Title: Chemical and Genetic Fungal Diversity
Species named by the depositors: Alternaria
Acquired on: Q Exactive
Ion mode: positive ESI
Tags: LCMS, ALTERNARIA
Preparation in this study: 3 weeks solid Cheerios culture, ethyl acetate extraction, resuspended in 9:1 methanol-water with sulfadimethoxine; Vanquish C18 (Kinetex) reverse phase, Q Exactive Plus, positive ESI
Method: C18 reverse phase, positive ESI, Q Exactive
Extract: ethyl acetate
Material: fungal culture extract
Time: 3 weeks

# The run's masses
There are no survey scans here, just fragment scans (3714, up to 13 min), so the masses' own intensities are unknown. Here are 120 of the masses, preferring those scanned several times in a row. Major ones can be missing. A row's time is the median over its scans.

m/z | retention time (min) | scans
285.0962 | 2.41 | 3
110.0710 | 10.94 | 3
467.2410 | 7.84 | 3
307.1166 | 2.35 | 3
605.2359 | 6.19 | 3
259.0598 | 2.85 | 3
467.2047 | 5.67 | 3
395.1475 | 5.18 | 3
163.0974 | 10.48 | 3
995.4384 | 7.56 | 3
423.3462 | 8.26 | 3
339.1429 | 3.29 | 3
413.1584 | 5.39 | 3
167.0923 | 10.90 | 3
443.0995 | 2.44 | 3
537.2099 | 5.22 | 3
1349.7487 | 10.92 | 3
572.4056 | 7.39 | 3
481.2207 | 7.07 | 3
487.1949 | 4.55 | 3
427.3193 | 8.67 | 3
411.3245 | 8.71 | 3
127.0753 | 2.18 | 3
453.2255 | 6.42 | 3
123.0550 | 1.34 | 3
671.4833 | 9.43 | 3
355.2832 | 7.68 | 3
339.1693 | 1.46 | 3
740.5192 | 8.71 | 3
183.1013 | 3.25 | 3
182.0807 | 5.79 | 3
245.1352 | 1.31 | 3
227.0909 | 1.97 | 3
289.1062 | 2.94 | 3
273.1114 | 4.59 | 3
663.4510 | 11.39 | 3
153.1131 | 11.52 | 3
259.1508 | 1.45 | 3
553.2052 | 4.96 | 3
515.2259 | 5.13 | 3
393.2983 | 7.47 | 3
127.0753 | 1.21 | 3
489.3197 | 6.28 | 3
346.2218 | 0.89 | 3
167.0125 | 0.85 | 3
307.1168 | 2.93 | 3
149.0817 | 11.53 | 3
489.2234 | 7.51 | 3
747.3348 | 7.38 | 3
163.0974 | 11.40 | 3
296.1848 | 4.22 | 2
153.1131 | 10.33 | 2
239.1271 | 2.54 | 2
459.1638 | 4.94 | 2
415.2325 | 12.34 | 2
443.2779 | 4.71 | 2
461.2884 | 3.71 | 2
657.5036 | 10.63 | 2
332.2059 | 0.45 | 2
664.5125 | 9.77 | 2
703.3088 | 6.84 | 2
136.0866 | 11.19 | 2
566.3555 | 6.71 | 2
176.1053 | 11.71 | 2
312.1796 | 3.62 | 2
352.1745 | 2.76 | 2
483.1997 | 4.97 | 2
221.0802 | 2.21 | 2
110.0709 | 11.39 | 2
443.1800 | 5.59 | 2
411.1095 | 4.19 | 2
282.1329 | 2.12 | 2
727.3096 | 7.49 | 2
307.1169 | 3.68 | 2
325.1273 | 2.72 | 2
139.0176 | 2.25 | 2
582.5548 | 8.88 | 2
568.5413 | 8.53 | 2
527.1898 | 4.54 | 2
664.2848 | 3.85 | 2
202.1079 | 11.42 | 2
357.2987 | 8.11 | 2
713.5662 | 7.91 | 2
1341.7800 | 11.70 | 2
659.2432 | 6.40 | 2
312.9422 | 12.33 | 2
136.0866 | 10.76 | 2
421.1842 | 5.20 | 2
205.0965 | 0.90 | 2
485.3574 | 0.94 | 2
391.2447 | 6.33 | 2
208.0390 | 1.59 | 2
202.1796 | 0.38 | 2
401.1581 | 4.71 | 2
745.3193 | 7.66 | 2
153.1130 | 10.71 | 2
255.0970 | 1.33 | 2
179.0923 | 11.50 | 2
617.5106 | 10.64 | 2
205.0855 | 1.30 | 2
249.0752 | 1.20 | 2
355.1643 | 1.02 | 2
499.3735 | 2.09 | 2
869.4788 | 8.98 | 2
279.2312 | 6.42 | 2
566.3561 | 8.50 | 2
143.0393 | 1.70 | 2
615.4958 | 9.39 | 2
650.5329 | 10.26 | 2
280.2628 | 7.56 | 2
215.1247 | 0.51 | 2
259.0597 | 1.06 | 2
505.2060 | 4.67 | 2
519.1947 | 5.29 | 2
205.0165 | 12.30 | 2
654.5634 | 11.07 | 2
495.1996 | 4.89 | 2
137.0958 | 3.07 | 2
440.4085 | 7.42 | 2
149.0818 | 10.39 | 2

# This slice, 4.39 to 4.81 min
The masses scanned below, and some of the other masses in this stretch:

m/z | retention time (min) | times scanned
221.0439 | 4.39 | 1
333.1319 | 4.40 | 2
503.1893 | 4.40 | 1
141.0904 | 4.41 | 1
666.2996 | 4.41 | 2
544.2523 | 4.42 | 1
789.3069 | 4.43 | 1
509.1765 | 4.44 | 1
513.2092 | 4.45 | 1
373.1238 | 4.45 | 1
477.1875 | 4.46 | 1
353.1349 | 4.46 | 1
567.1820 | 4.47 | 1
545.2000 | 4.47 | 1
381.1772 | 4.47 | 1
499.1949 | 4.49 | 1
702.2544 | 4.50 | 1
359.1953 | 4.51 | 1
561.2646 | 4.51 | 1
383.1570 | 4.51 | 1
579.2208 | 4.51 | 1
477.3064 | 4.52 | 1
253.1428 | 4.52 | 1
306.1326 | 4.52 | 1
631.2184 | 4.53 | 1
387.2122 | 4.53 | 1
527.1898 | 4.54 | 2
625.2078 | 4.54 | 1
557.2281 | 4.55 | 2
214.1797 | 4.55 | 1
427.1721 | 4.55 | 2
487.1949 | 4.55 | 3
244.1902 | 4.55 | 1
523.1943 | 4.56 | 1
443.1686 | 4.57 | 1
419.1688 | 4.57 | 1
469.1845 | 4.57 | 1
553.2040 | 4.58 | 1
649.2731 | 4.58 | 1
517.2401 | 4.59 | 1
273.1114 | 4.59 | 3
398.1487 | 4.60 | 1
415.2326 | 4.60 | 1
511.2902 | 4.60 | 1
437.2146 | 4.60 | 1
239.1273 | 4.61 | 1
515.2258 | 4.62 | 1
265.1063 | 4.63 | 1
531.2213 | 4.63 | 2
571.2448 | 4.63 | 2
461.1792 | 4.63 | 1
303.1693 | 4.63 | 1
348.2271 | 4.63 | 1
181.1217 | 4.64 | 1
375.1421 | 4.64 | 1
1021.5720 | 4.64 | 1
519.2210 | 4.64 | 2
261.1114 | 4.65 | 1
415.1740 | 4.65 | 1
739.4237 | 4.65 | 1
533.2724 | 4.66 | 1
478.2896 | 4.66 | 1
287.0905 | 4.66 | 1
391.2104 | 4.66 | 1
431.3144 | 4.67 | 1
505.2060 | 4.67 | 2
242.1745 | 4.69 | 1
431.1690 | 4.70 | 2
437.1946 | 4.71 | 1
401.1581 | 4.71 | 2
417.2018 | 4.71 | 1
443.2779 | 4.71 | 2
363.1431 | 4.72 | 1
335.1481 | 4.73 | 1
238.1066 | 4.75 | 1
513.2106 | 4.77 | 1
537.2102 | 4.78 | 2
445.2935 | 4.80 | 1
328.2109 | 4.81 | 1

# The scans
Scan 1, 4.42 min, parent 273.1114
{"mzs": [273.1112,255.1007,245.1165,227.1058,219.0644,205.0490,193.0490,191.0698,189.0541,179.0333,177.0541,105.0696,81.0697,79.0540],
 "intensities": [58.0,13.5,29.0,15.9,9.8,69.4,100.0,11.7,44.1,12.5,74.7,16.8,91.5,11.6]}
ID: Composition C16H17O4+; not identified further. (p = 1.00).
Assigned peaks: 273.1112 = precursor | 255.1007 = C16H15O3+ (loss of H2O) | 245.1165 = C15H17O3+ (loss of CO) | 227.1058 = C15H15O2+ (loss of CH2O2) | 219.0644 = C12H11O4+ (loss of C4H6) | 205.0490 = C11H9O4+ (loss of C5H8) | 193.0490 = C10H9O4+ (loss of C6H8) | 191.0698 = C11H11O3+ (loss of C5H6O) | 189.0541 = C11H9O3+ (loss of C5H8O) | 179.0333 = C9H7O4+ (loss of C7H10) | 177.0541 = C10H9O3+ (loss of C6H8O) | 105.0696 = C8H9+ | 81.0697 = C6H9+ | 79.0540 = C6H7+

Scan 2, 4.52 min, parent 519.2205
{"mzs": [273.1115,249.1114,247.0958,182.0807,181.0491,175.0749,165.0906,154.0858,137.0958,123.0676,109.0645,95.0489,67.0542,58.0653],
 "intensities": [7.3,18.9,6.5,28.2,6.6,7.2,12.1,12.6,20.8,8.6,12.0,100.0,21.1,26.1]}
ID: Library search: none. No formula scored well. Small ions: 154.0858 C8H12NO2+, 137.0958 C9H13O+, 109.0645 C7H9O+, 95.0489 C6H7O+, 67.0542 C5H7+, 58.0653 C3H8N+.

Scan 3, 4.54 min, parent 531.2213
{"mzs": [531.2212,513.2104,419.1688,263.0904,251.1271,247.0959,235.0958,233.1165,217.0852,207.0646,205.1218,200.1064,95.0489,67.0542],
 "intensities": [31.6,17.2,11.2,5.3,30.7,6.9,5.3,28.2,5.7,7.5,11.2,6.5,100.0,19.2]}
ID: Composition C28H35O10+; not identified further. (p = 1.00).
Assigned peaks: 531.2212 = precursor | 513.2104 = C28H33O9+ (loss of H2O) | 419.1688 = C22H27O8+ | 263.0904 = C14H15O5+ | 251.1271 = C14H19O4+ | 247.0959 = C14H15O4+ | 235.0958 = C13H15O4+ | 233.1165 = C14H17O3+ | 217.0852 = C13H13O3+ | 207.0646 = C11H11O4+ | 205.1218 = C13H17O2+ | 95.0489 = C6H7O+ | 67.0542 = C5H7+

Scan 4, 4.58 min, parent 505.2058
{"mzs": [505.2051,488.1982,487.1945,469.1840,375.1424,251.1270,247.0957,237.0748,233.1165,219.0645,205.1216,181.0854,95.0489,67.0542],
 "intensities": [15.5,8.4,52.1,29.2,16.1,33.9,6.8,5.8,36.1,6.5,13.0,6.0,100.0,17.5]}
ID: Composition C26H33O10+; not identified further. (p = 1.00).
Assigned peaks: 505.2051 = precursor | 487.1945 = C26H31O9+ (loss of H2O) | 469.1840 = C26H29O8+ (loss of 2 H2O) | 375.1424 = C20H23O7+ | 251.1270 = C14H19O4+ | 247.0957 = C14H15O4+ | 237.0748 = C12H13O5+ | 233.1165 = C14H17O3+ | 219.0645 = C12H11O4+ | 205.1216 = C13H17O2+ | 181.0854 = C10H13O3+ | 95.0489 = C6H7O+ | 67.0542 = C5H7+

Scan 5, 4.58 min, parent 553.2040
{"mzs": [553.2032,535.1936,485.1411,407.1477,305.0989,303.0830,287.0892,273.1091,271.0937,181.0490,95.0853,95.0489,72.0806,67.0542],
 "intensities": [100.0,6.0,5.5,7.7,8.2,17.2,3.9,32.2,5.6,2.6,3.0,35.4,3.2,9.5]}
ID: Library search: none. Ranked ion formulas (unconfirmed): C29H30N4NaO6+ 0.16. Losses from the precursor: H2O to 535.1936, C5H8 to 485.1411, C6H10O4 to 407.1477. Small ions: 95.0853 C7H11+, 95.0489 C6H7O+, 72.0806 C4H10N+, 67.0542 C5H7+.

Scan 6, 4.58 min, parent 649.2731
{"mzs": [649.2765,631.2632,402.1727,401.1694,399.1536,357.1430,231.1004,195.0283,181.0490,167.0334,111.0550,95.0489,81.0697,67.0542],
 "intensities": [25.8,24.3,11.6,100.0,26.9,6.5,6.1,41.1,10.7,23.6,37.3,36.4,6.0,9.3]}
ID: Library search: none. Ranked ion formulas (unconfirmed): C33H40F3N2O8+ 0.54; C35H41N2O10+ 0.37. If right, neutral C33H39F3N2O8, [M+H]+. If C33H40F3N2O8+: assigned ions: 631.2632 C33H38F3N2O7+, 357.1430 C19H21N2O5+, 231.1004 C14H15O3+, 195.0283 C9H7O5+, 181.0490 C9H9O4+, 167.0334 C8H7O4+, 111.0550 C5H7N2O+, 95.0489 C6H7O+, 81.0697 C6H9+, 67.0542 C5H7+. Losses from the precursor: H2O to 631.2632.

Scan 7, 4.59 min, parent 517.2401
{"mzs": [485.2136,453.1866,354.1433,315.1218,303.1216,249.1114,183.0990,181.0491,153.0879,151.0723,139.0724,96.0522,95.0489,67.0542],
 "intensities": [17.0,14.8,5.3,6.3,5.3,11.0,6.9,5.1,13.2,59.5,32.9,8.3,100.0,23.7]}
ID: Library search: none. Ranked ion formulas (unconfirmed): C26H38NaO9+ 0.13. Losses from the precursor: CH4O to 485.2136. Small ions: 95.0489 C6H7O+, 67.0542 C5H7+.

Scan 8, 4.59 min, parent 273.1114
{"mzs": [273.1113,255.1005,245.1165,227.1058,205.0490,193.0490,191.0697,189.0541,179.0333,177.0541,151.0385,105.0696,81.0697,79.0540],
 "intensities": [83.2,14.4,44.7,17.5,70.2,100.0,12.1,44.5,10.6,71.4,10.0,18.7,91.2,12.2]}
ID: Composition C16H17O4+; not identified further. (p = 1.00).
Assigned peaks: 273.1113 = precursor | 255.1005 = C16H15O3+ (loss of H2O) | 245.1165 = C15H17O3+ (loss of CO) | 227.1058 = C15H15O2+ (loss of CH2O2) | 205.0490 = C11H9O4+ (loss of C5H8) | 193.0490 = C10H9O4+ (loss of C6H8) | 191.0697 = C11H11O3+ (loss of C5H6O) | 189.0541 = C11H9O3+ (loss of C5H8O) | 179.0333 = C9H7O4+ (loss of C7H10) | 177.0541 = C10H9O3+ (loss of C6H8O) | 151.0385 = C8H7O3+ | 105.0696 = C8H9+ | 81.0697 = C6H9+ | 79.0540 = C6H7+

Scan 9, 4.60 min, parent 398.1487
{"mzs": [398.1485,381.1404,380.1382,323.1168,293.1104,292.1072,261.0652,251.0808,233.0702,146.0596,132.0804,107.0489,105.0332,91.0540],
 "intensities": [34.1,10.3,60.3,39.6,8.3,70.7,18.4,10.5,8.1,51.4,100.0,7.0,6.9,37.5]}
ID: [M+H]+ of C24H19N3O3, probably benzomalvin E, CN1C(=O)c2ccccc2-n2c(nc3ccccc3c2=O)C1C(O)c1ccccc1. (p = 0.72). Likely class: Pyrimidodiazepines.
Assigned peaks: 398.1485 = precursor | 380.1382 = C24H18N3O2+ (loss of H2O) | 323.1168 = C22H15N2O+ (loss of C2H5NO2) | 292.1072 = C17H14N3O2+ | 261.0652 = C16H9N2O2+ | 251.0808 = C15H11N2O2+ | 233.0702 = C15H9N2O+ | 146.0596 = C9H8NO+ | 132.0804 = C9H10N+ | 107.0489 = C7H7O+ | 105.0332 = C7H5O+ benzoyl | 91.0540 = C7H7+ benzyl/tropylium
Chance of each structure for C24H19N3O3 [M+H]+: benzomalvin E, CN1C(=O)c2ccccc2-n2c(nc3ccccc3c2=O)C1C(O)c1ccccc1 0.72 | none of these 0.28

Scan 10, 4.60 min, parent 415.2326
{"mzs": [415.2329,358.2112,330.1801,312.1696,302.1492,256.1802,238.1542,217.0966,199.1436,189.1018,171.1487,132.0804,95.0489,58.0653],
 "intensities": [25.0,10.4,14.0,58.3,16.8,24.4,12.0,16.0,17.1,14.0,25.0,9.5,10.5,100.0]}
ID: Tentoxin, C22H30N4O4, [M+H]+, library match (level 2). SMILES CC(C)CC1NC(=O)C(C)N(C)C(=O)CNC(=O)C(=Cc2ccccc2)N(C)C1=O A positional isomer or stereoisomer could give the same spectrum. (Organic acids and derivatives / Carboxylic acids and derivatives).
Assigned peaks: 415.2329 = precursor | 358.2112 = C20H28N3O3+ (loss of C2H3NO) | 330.1801 = C18H24N3O3+ (loss of C4H7NO) | 312.1696 = C18H22N3O2+ | 302.1492 = C16H20N3O3+ | 256.1802 = C16H22N3+ | 238.1542 = C12H20N3O2+ | 217.0966 = C12H13N2O2+ | 199.1436 = C10H19N2O2+ | 189.1018 = C11H13N2O+ | 171.1487 = C9H19N2O+ | 132.0804 = C9H10N+ | 58.0653 = C3H8N+

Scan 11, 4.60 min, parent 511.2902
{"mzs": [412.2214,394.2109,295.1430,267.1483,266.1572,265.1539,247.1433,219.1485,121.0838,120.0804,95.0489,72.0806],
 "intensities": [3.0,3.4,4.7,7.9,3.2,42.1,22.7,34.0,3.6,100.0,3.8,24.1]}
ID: Ion C28H39N4O5+, likely [M+H]+ of C28H38N4O5; structure open. (p = 1.00). Likely class: Polypeptides.
Assigned peaks: 295.1430 = C18H19N2O2+ | 267.1483 = C17H19N2O+ | 265.1539 = C14H21N2O3+ | 247.1433 = C14H19N2O2+ | 219.1485 = C13H19N2O+ | 120.0804 = C8H10N+ | 72.0806 = C4H10N+
Chance of each structure for C28H38N4O5 [M+H]+: CC(C)C(N)C(=O)NC(Cc1ccccc1)C(=O)NC(Cc1ccccc1)C(=O)NC(C(=O)O)C(C)C (in silico) 0.20 | Bilaid A, CC(C)C(NC(=O)C(N)Cc1ccccc1)C(=O)NC(C(=O)NC(Cc1ccccc1)C(=O)O)C(C)C 0.05 | none of these 0.75

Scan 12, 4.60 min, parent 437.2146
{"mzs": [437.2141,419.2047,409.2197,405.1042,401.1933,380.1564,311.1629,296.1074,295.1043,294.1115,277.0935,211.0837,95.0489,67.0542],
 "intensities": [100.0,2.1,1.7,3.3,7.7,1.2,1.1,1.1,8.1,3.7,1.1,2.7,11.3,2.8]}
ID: Elutes with scan 10, and the two masses fit one molecule, C22H30N4O4, as [M+H]+ there and [M+Na]+ here. So this ion is probably C22H30N4NaO4+.
Assigned peaks: 437.2141 = precursor | 419.2047 = C22H28N4NaO3+ (loss of H2O) | 409.2197 = C21H30N4NaO3+ (loss of CO) | 380.1564 = C19H23N3NaO4+ (loss of C3H7N) | 311.1629 = C20H23O3+ | 295.1043 = C15H16N2NaO3+ | 294.1115 = C18H16NO3+ | 211.0837 = C11H12N2NaO+ | 95.0489 = C6H7O+ | 67.0542 = C5H7+

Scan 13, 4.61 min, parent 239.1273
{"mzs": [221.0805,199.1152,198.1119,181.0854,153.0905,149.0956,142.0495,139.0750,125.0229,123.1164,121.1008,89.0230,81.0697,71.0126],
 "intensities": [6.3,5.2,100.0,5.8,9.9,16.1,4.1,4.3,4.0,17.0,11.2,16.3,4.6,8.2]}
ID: Ion C13H19O4+, likely [M+H]+ of C13H18O4; structure open. Some main peaks are unassigned, so the spectrum may be mixed.

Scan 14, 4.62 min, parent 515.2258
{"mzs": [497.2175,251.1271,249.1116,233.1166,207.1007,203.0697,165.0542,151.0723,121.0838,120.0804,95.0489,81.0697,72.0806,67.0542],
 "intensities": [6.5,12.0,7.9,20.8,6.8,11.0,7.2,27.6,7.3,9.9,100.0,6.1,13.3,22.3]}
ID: Ion C28H35O9+, likely [M+H]+ of C28H34O9; structure open. (p = 0.73).
Assigned peaks: 497.2175 = C28H33O8+ (loss of H2O) | 251.1271 = C14H19O4+ | 249.1116 = C14H17O4+ | 233.1166 = C14H17O3+ | 207.1007 = C12H15O3+ | 203.0697 = C12H11O3+ | 165.0542 = C9H9O3+ | 95.0489 = C6H7O+ | 81.0697 = C6H9+ | 67.0542 = C5H7+

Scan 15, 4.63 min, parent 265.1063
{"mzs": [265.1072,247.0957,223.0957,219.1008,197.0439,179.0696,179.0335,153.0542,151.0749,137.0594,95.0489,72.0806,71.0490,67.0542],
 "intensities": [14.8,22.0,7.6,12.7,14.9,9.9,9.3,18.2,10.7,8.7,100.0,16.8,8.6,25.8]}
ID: Composition C14H17O5+; not identified further. (p = 1.00).
Assigned peaks: 265.1072 = precursor | 247.0957 = C14H15O4+ (loss of H2O) | 223.0957 = C12H15O4+ (loss of C2H2O) | 219.1008 = C13H15O3+ (loss of CH2O2) | 197.0439 = C9H9O5+ (loss of C5H8) | 179.0696 = C10H11O3+ (loss of C4H6O2) | 179.0335 = C9H7O4+ (loss of C5H10O) | 153.0542 = C8H9O3+ | 151.0749 = C9H11O2+ | 137.0594 = C8H9O2+ | 95.0489 = C6H7O+ | 71.0490 = C4H7O+ | 67.0542 = C5H7+

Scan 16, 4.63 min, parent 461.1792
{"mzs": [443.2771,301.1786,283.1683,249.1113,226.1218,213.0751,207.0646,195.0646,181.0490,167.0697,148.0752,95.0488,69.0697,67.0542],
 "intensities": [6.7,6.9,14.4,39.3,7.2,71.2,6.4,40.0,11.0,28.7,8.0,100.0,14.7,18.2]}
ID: Ion C24H29O9+, likely [M+H]+ of C24H28O9; structure open. (p = 0.85).
Assigned peaks: 301.1786 = C19H25O3+ | 283.1683 = C19H23O2+ | 249.1113 = C14H17O4+ | 213.0751 = C10H13O5+ | 207.0646 = C11H11O4+ | 195.0646 = C10H11O4+ | 181.0490 = C9H9O4+ | 167.0697 = C9H11O3+ | 95.0488 = C6H7O+ | 69.0697 = C5H9+ | 67.0542 = C5H7+

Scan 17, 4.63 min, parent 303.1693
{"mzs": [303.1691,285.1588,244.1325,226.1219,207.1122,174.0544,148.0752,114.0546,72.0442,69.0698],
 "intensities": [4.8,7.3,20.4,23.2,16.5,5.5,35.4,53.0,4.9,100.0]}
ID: Composition C17H23N2O3+; not identified further. (p = 1.00). Likely class: Organooxygen compounds.
Assigned peaks: 303.1691 = precursor | 285.1588 = C17H21N2O2+ (loss of H2O) | 244.1325 = C15H18NO2+ (loss of C2H5NO) | 226.1219 = C15H16NO+ (loss of C2H7NO2) | 207.1122 = C11H15N2O2+ (loss of C6H8O) | 174.0544 = C10H8NO2+ | 148.0752 = C9H10NO+ | 114.0546 = C5H8NO2+ | 72.0442 = C3H6NO+ | 69.0698 = C5H9+

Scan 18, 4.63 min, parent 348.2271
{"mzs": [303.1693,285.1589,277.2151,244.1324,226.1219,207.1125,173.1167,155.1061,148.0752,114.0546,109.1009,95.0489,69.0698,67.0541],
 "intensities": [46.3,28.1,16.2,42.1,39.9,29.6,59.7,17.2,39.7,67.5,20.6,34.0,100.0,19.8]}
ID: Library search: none. Ranked ion formulas (unconfirmed): C19H30N3O3+ 0.65. If right, neutral C19H29N3O3, [M+H]+. If C19H30N3O3+: assigned product ions: 303.1693 C17H23N2O3+, 285.1589 C17H21N2O2+, 277.2151 C18H29O2+, 244.1324 C15H18NO2+, 207.1125 C11H15N2O2+, 173.1167 C9H17O3+, 155.1061 C9H15O2+, 148.0752 C9H10NO+, 114.0546 C5H8NO2+, 109.1009 C8H13+, 95.0489 C6H7O+, 69.0698 C5H9+, 67.0541 C5H7+. Losses from the precursor: C2H7N to 303.1693.

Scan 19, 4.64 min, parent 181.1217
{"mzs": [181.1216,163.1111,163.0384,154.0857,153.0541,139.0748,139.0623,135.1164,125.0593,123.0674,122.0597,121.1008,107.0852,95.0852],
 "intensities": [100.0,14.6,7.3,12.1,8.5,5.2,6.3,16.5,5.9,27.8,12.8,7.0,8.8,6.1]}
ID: Composition C11H17O2+; not identified further.

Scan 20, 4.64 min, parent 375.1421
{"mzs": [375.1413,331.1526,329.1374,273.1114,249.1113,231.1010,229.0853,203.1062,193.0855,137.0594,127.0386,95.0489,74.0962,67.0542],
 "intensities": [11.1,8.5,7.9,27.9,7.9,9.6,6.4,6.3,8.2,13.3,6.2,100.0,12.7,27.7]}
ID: Composition C20H23O7+; not identified further. (p = 0.96).
Assigned peaks: 375.1413 = precursor | 331.1526 = C19H23O5+ (loss of CO2) | 329.1374 = C19H21O5+ (loss of CH2O2) | 273.1114 = C16H17O4+ | 249.1113 = C14H17O4+ | 231.1010 = C14H15O3+ | 229.0853 = C14H13O3+ | 203.1062 = C13H15O2+ | 193.0855 = C11H13O3+ | 137.0594 = C8H9O2+ | 127.0386 = C6H7O3+ | 95.0489 = C6H7O+ | 67.0542 = C5H7+

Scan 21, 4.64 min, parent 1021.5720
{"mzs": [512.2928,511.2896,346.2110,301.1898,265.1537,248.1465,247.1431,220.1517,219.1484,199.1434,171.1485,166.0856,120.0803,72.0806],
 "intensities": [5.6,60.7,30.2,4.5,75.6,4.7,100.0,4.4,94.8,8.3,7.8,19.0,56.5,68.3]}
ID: Appears at about the same time as scan 11, and the two masses fit one molecule, C28H38N4O5, as [M+H]+ there and [2M+H]+ here. The ion is then C56H77N8O10+.
Assigned peaks: 346.2110 = C19H28N3O3+ | 301.1898 = C18H25N2O2+ | 265.1537 = C14H21N2O3+ | 247.1431 = C14H19N2O2+ | 219.1484 = C13H19N2O+ | 199.1434 = C10H19N2O2+ | 171.1485 = C9H19N2O+ | 166.0856 = C9H12NO2+ | 120.0803 = C8H10N+ | 72.0806 = C4H10N+

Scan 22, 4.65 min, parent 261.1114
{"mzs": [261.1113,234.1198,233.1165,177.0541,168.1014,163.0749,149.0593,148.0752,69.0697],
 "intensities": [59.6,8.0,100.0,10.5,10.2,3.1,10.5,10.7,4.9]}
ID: Ion C15H17O4+, likely [M+H]+ of C15H16O4; structure open. (p = 0.80).
Assigned peaks: 261.1113 = precursor | 233.1165 = C14H17O3+ (loss of CO) | 177.0541 = C10H9O3+ (loss of C5H8O) | 149.0593 = C9H9O2+ | 69.0697 = C5H9+

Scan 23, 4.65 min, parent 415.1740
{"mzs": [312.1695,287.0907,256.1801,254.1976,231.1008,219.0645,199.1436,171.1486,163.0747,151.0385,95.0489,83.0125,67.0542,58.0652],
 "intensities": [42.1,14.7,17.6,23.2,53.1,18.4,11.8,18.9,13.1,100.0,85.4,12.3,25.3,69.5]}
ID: Best ion formula, uncertain: C23H27O7+. (p = 0.84).
Assigned peaks: 287.0907 = C16H15O5+ | 231.1008 = C14H15O3+ | 219.0645 = C12H11O4+ | 163.0747 = C10H11O2+ | 151.0385 = C8H7O3+ | 95.0489 = C6H7O+ | 83.0125 = C4H3O2+ | 67.0542 = C5H7+
Chance of each structure for C23H28O8 [M+H-H2O]+: Melledonal, Cc1cc(O)cc(O)c1C(=O)OC1CC2(C)C3C(O)C(C)(C)CC3(O)C=C(C=O)C12O 0.20 | none of these 0.80

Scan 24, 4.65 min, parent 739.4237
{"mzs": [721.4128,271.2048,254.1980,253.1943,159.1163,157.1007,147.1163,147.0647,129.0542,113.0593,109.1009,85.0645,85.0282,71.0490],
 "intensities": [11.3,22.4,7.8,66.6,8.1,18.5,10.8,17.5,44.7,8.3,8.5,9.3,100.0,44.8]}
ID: Tentatively CC1OC(OC2C(OC3CCC4(C)C(=CCC5C4CCC4(C)C5CC5OC6(CCC(CO)CO6)C(C)C54)C3)OC(CO)C(O)C2O)C(O)C(O)C1O or a related isomer (C39H62O13, [M+H]+). (p = 0.52). Likely class: Steroids and steroid derivatives.
Assigned peaks: 721.4128 = C39H61O12+ (loss of H2O) | 271.2048 = C19H27O+ | 253.1943 = C19H25+ | 159.1163 = C12H15+ | 157.1007 = C12H13+ | 147.1163 = C11H15+ | 147.0647 = C6H11O4+ | 129.0542 = C6H9O3+ | 113.0593 = C6H9O2+ | 109.1009 = C8H13+ | 85.0645 = C5H9O+ | 85.0282 = C4H5O2+ | 71.0490 = C4H7O+

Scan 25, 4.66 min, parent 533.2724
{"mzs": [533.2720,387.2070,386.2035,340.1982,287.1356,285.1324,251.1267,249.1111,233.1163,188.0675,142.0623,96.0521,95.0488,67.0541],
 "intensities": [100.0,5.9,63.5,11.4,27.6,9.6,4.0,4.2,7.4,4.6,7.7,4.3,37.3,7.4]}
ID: Elutes with scan 11, and together they fit one molecule, C28H38N4O5, as [M+H]+ there and [M+Na]+ here. The ion is then C28H38N4NaO5+.
Assigned peaks: 533.2720 = precursor | 386.2035 = C19H29N3NaO4+ | 340.1982 = C18H27N3NaO2+ | 287.1356 = C14H20N2NaO3+ | 285.1324 = C13H18N4NaO2+ | 233.1163 = C14H17O3+ | 188.0675 = C9H11NNaO2+ | 142.0623 = C8H9NNa+ | 95.0488 = C6H7O+ | 67.0541 = C5H7+
Chance of each structure for C28H38N4O5 [M+Na]+: Bilaid A, CC(C)C(NC(=O)C(N)Cc1ccccc1)C(=O)NC(C(=O)NC(Cc1ccccc1)C(=O)O)C(C)C 0.10 | CC(C)C(N)C(=O)NC(Cc1ccccc1)C(=O)NC(C(=O)NC(Cc1ccccc1)C(=O)O)C(C)C (in silico) 0.03 | none of these 0.87

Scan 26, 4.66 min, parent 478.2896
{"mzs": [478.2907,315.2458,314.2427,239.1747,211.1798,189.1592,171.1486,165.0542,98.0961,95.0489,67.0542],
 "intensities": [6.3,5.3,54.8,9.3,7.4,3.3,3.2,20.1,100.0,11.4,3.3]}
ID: Ion C25H40N3O6+, likely [M+H]+ of C25H39N3O6; structure open. (p = 0.82).
Assigned peaks: 478.2907 = precursor | 314.2427 = C16H32N3O3+ | 239.1747 = C13H23N2O2+ | 211.1798 = C12H23N2O+ | 165.0542 = C9H9O3+ | 98.0961 = C6H12N+ | 95.0489 = C6H7O+

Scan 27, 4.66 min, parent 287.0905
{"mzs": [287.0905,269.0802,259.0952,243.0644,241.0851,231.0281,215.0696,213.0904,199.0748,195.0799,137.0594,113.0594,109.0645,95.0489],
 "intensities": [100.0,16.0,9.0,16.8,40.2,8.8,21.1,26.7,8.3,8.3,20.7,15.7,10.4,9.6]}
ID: Composition C16H15O5+; not identified further. (p = 1.00).
Assigned peaks: 287.0905 = precursor | 269.0802 = C16H13O4+ (loss of H2O) | 259.0952 = C15H15O4+ (loss of CO) | 243.0644 = C14H11O4+ (loss of C2H4O) | 241.0851 = C15H13O3+ (loss of CH2O2) | 231.0281 = C12H7O5+ (loss of C4H8) | 215.0696 = C13H11O3+ (loss of C3H4O2) | 213.0904 = C14H13O2+ (loss of C2H2O3) | 199.0748 = C13H11O2+ (loss of C3H4O3) | 195.0799 = C14H11O+ (loss of C2H4O4) | 137.0594 = C8H9O2+ | 113.0594 = C6H9O2+ | 109.0645 = C7H9O+ | 95.0489 = C6H7O+

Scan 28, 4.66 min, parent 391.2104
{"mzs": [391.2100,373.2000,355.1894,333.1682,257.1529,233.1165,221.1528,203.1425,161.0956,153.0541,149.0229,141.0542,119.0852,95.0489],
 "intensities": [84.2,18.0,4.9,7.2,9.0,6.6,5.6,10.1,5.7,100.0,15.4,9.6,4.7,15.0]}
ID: Composition C22H31O6+; not identified further. (p = 1.00).
Assigned peaks: 391.2100 = precursor | 373.2000 = C22H29O5+ (loss of H2O) | 355.1894 = C22H27O4+ (loss of 2 H2O) | 333.1682 = C19H25O5+ (loss of C3H6O) | 257.1529 = C17H21O2+ | 233.1165 = C14H17O3+ | 221.1528 = C14H21O2+ | 203.1425 = C14H19O+ | 161.0956 = C11H13O+ | 153.0541 = C8H9O3+ | 149.0229 = C8H5O3+ | 141.0542 = C7H9O3+ | 119.0852 = C9H11+ | 95.0489 = C6H7O+

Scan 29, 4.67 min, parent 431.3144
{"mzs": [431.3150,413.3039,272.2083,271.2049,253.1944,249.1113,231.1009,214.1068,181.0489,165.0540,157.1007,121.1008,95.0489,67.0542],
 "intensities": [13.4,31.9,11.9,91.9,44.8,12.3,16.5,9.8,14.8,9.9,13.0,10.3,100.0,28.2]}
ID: Composition C27H43O4+; not identified further. (p = 1.00). Likely class: Steroids and steroid derivatives.
Assigned peaks: 431.3150 = precursor | 413.3039 = C27H41O3+ (loss of H2O) | 271.2049 = C19H27O+ | 253.1944 = C19H25+ | 249.1113 = C14H17O4+ | 231.1009 = C14H15O3+ | 181.0489 = C9H9O4+ | 165.0540 = C9H9O3+ | 157.1007 = C12H13+ | 121.1008 = C9H13+ | 95.0489 = C6H7O+ | 67.0542 = C5H7+

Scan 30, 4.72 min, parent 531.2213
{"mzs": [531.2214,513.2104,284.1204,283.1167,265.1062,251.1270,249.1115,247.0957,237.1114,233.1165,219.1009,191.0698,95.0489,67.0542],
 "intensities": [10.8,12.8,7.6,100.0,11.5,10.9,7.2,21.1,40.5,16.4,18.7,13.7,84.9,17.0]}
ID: Composition C28H35O10+; not identified further. (p = 1.00).
Assigned peaks: 531.2214 = precursor | 513.2104 = C28H33O9+ (loss of H2O) | 283.1167 = C14H19O6+ | 265.1062 = C14H17O5+ | 251.1270 = C14H19O4+ | 249.1115 = C14H17O4+ | 247.0957 = C14H15O4+ | 237.1114 = C13H17O4+ | 233.1165 = C14H17O3+ | 219.1009 = C13H15O3+ | 191.0698 = C11H11O3+ | 95.0489 = C6H7O+ | 67.0542 = C5H7+

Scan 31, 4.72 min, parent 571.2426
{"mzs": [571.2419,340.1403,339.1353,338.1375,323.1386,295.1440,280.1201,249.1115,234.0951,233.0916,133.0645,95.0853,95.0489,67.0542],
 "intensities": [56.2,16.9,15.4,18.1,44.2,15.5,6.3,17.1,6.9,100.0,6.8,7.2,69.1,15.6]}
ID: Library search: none. No formula scored well. Small ions: 95.0853 C7H11+, 95.0489 C6H7O+, 67.0542 C5H7+.

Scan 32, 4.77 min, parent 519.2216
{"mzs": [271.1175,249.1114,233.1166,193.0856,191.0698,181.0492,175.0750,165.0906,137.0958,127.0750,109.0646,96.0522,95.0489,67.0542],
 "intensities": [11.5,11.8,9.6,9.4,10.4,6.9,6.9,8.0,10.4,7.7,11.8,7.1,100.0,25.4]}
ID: Composition C27H35O10+; not identified further. (p = 1.00).
Assigned peaks: 271.1175 = C13H19O6+ | 249.1114 = C14H17O4+ | 233.1166 = C14H17O3+ | 193.0856 = C11H13O3+ | 191.0698 = C11H11O3+ | 181.0492 = C9H9O4+ | 175.0750 = C11H11O2+ | 165.0906 = C10H13O2+ | 137.0958 = C9H13O+ | 127.0750 = C7H11O2+ | 109.0646 = C7H9O+ | 95.0489 = C6H7O+ | 67.0542 = C5H7+

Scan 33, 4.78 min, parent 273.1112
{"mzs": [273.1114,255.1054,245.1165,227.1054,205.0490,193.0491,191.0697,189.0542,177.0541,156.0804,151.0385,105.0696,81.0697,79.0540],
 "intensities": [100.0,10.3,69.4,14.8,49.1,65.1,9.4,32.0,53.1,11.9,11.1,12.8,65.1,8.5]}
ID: Composition C16H17O4+; not identified further. (p = 1.00).
Assigned peaks: 273.1114 = precursor | 245.1165 = C15H17O3+ (loss of CO) | 227.1054 = C15H15O2+ (loss of CH2O2) | 205.0490 = C11H9O4+ (loss of C5H8) | 193.0491 = C10H9O4+ (loss of C6H8) | 191.0697 = C11H11O3+ (loss of C5H6O) | 189.0542 = C11H9O3+ (loss of C5H8O) | 177.0541 = C10H9O3+ (loss of C6H8O) | 151.0385 = C8H7O3+ | 105.0696 = C8H9+ | 81.0697 = C6H9+ | 79.0540 = C6H7+

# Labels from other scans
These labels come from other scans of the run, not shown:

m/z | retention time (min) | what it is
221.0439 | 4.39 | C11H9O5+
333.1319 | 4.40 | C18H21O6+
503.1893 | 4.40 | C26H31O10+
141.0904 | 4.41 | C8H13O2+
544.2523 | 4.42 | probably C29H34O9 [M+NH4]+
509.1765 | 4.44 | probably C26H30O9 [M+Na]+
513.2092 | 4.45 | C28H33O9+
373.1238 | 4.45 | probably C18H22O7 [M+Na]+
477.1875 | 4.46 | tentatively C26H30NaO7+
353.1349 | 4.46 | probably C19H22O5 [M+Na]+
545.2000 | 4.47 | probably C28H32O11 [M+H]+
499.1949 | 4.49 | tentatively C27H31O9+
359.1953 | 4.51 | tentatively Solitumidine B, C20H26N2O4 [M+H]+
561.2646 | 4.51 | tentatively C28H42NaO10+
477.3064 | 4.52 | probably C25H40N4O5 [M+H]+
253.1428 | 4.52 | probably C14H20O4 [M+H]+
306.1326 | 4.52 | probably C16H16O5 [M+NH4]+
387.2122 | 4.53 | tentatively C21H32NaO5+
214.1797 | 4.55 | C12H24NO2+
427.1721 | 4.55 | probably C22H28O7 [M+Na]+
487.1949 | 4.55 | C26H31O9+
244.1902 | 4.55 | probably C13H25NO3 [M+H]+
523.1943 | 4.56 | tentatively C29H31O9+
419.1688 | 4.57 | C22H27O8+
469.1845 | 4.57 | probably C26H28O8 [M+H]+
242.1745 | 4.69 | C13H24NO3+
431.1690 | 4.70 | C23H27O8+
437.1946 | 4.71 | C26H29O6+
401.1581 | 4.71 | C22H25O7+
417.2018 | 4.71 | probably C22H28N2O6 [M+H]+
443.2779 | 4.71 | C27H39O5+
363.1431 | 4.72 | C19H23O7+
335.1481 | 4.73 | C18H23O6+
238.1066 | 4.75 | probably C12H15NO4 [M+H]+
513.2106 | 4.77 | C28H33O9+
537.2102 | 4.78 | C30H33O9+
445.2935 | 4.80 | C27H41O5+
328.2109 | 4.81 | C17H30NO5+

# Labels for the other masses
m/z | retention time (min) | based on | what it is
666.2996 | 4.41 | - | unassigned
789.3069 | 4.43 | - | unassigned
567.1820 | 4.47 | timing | probably [M+Na]+ of the molecule that gives 545.2000 (C28H32O11)
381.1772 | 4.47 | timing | probably [M+Na]+ of the molecule that gives 359.1953 (tentatively Solitumidine B)
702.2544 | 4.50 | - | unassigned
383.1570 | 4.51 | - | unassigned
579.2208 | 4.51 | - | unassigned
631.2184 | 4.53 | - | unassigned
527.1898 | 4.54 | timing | probably [M+H-H2O]+ of the molecule that gives 545.2000 (C28H32O11)
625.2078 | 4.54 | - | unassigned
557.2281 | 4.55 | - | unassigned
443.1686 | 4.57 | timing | probably [M+H-H2O]+ of the molecule that gives 461.1792 (C24H28O9)
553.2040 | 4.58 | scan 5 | unassigned
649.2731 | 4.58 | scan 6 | unassigned
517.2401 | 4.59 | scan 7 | unassigned
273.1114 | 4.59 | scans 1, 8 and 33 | C16H17O4+
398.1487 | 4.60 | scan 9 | likely benzomalvin E, C24H19N3O3 [M+H]+
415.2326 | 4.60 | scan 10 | putatively Tentoxin or an isomer, C22H30N4O4 [M+H]+
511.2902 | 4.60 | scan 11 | probably C28H38N4O5 [M+H]+
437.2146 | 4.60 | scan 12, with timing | probably [M+Na]+ of the molecule that gives 415.2326 (putatively Tentoxin or an isomer)
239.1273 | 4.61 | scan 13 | probably C13H18O4 [M+H]+ (the spectrum may be mixed)
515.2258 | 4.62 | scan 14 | probably C28H34O9 [M+H]+
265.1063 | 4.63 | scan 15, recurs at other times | C14H17O5+ (perhaps background, or a peak's tail)
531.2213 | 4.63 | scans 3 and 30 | C28H35O10+
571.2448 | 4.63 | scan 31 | unassigned
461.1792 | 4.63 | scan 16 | probably C24H28O9 [M+H]+
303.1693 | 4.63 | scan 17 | C17H23N2O3+
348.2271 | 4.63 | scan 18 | unassigned
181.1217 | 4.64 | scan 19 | probably C11H17O2+
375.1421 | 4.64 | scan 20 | C20H23O7+
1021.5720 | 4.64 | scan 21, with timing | probably [2M+H]+ of the molecule that gives 511.2902 (C28H38N4O5)
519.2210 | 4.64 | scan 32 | C27H35O10+
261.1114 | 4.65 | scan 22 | probably C15H16O4 [M+H]+
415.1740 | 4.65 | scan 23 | tentatively C23H27O7+
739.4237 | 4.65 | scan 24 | tentatively CC1OC(OC2C(OC3CCC4(C)C(=CCC5C4CCC4(C)C5CC5OC6(CCC(CO)CO6)C(C)C54)C3)OC(CO)C(O)C2O)C(O)C(O)C1O or an isomer, C39H62O13 [M+H]+
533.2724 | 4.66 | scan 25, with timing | probably [M+Na]+ of the molecule that gives 511.2902 (C28H38N4O5)
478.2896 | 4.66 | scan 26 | probably C25H39N3O6 [M+H]+
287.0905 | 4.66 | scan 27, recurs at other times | C16H15O5+ (perhaps background, or a peak's tail)
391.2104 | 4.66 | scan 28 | C22H31O6+
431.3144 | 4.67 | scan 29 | C27H43O4+
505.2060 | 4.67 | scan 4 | C26H33O10+

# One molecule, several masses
- At 4.47 min, 3 masses probably come from one molecule, C28H32O11: 545.2000 [M+H]+, 567.1820 [M+Na]+ and 527.1898 [M+H-H2O]+.
- At 4.51 min, 2 masses probably come from one molecule, tentatively Solitumidine B (C20H26N2O4): 359.1953 [M+H]+ and 381.1772 [M+Na]+.
- At 4.60 min, 2 masses probably come from one molecule, putatively Tentoxin or an isomer (C22H30N4O4): 415.2326 [M+H]+ and 437.2146 [M+Na]+.
- At 4.60 min, 3 masses probably come from one molecule, C28H38N4O5: 511.2902 [M+H]+, 533.2724 [M+Na]+ and 1021.5720 [2M+H]+.
- At 4.63 min, 2 masses probably come from one molecule, C24H28O9: 461.1792 [M+H]+ and 443.1686 [M+H-H2O]+.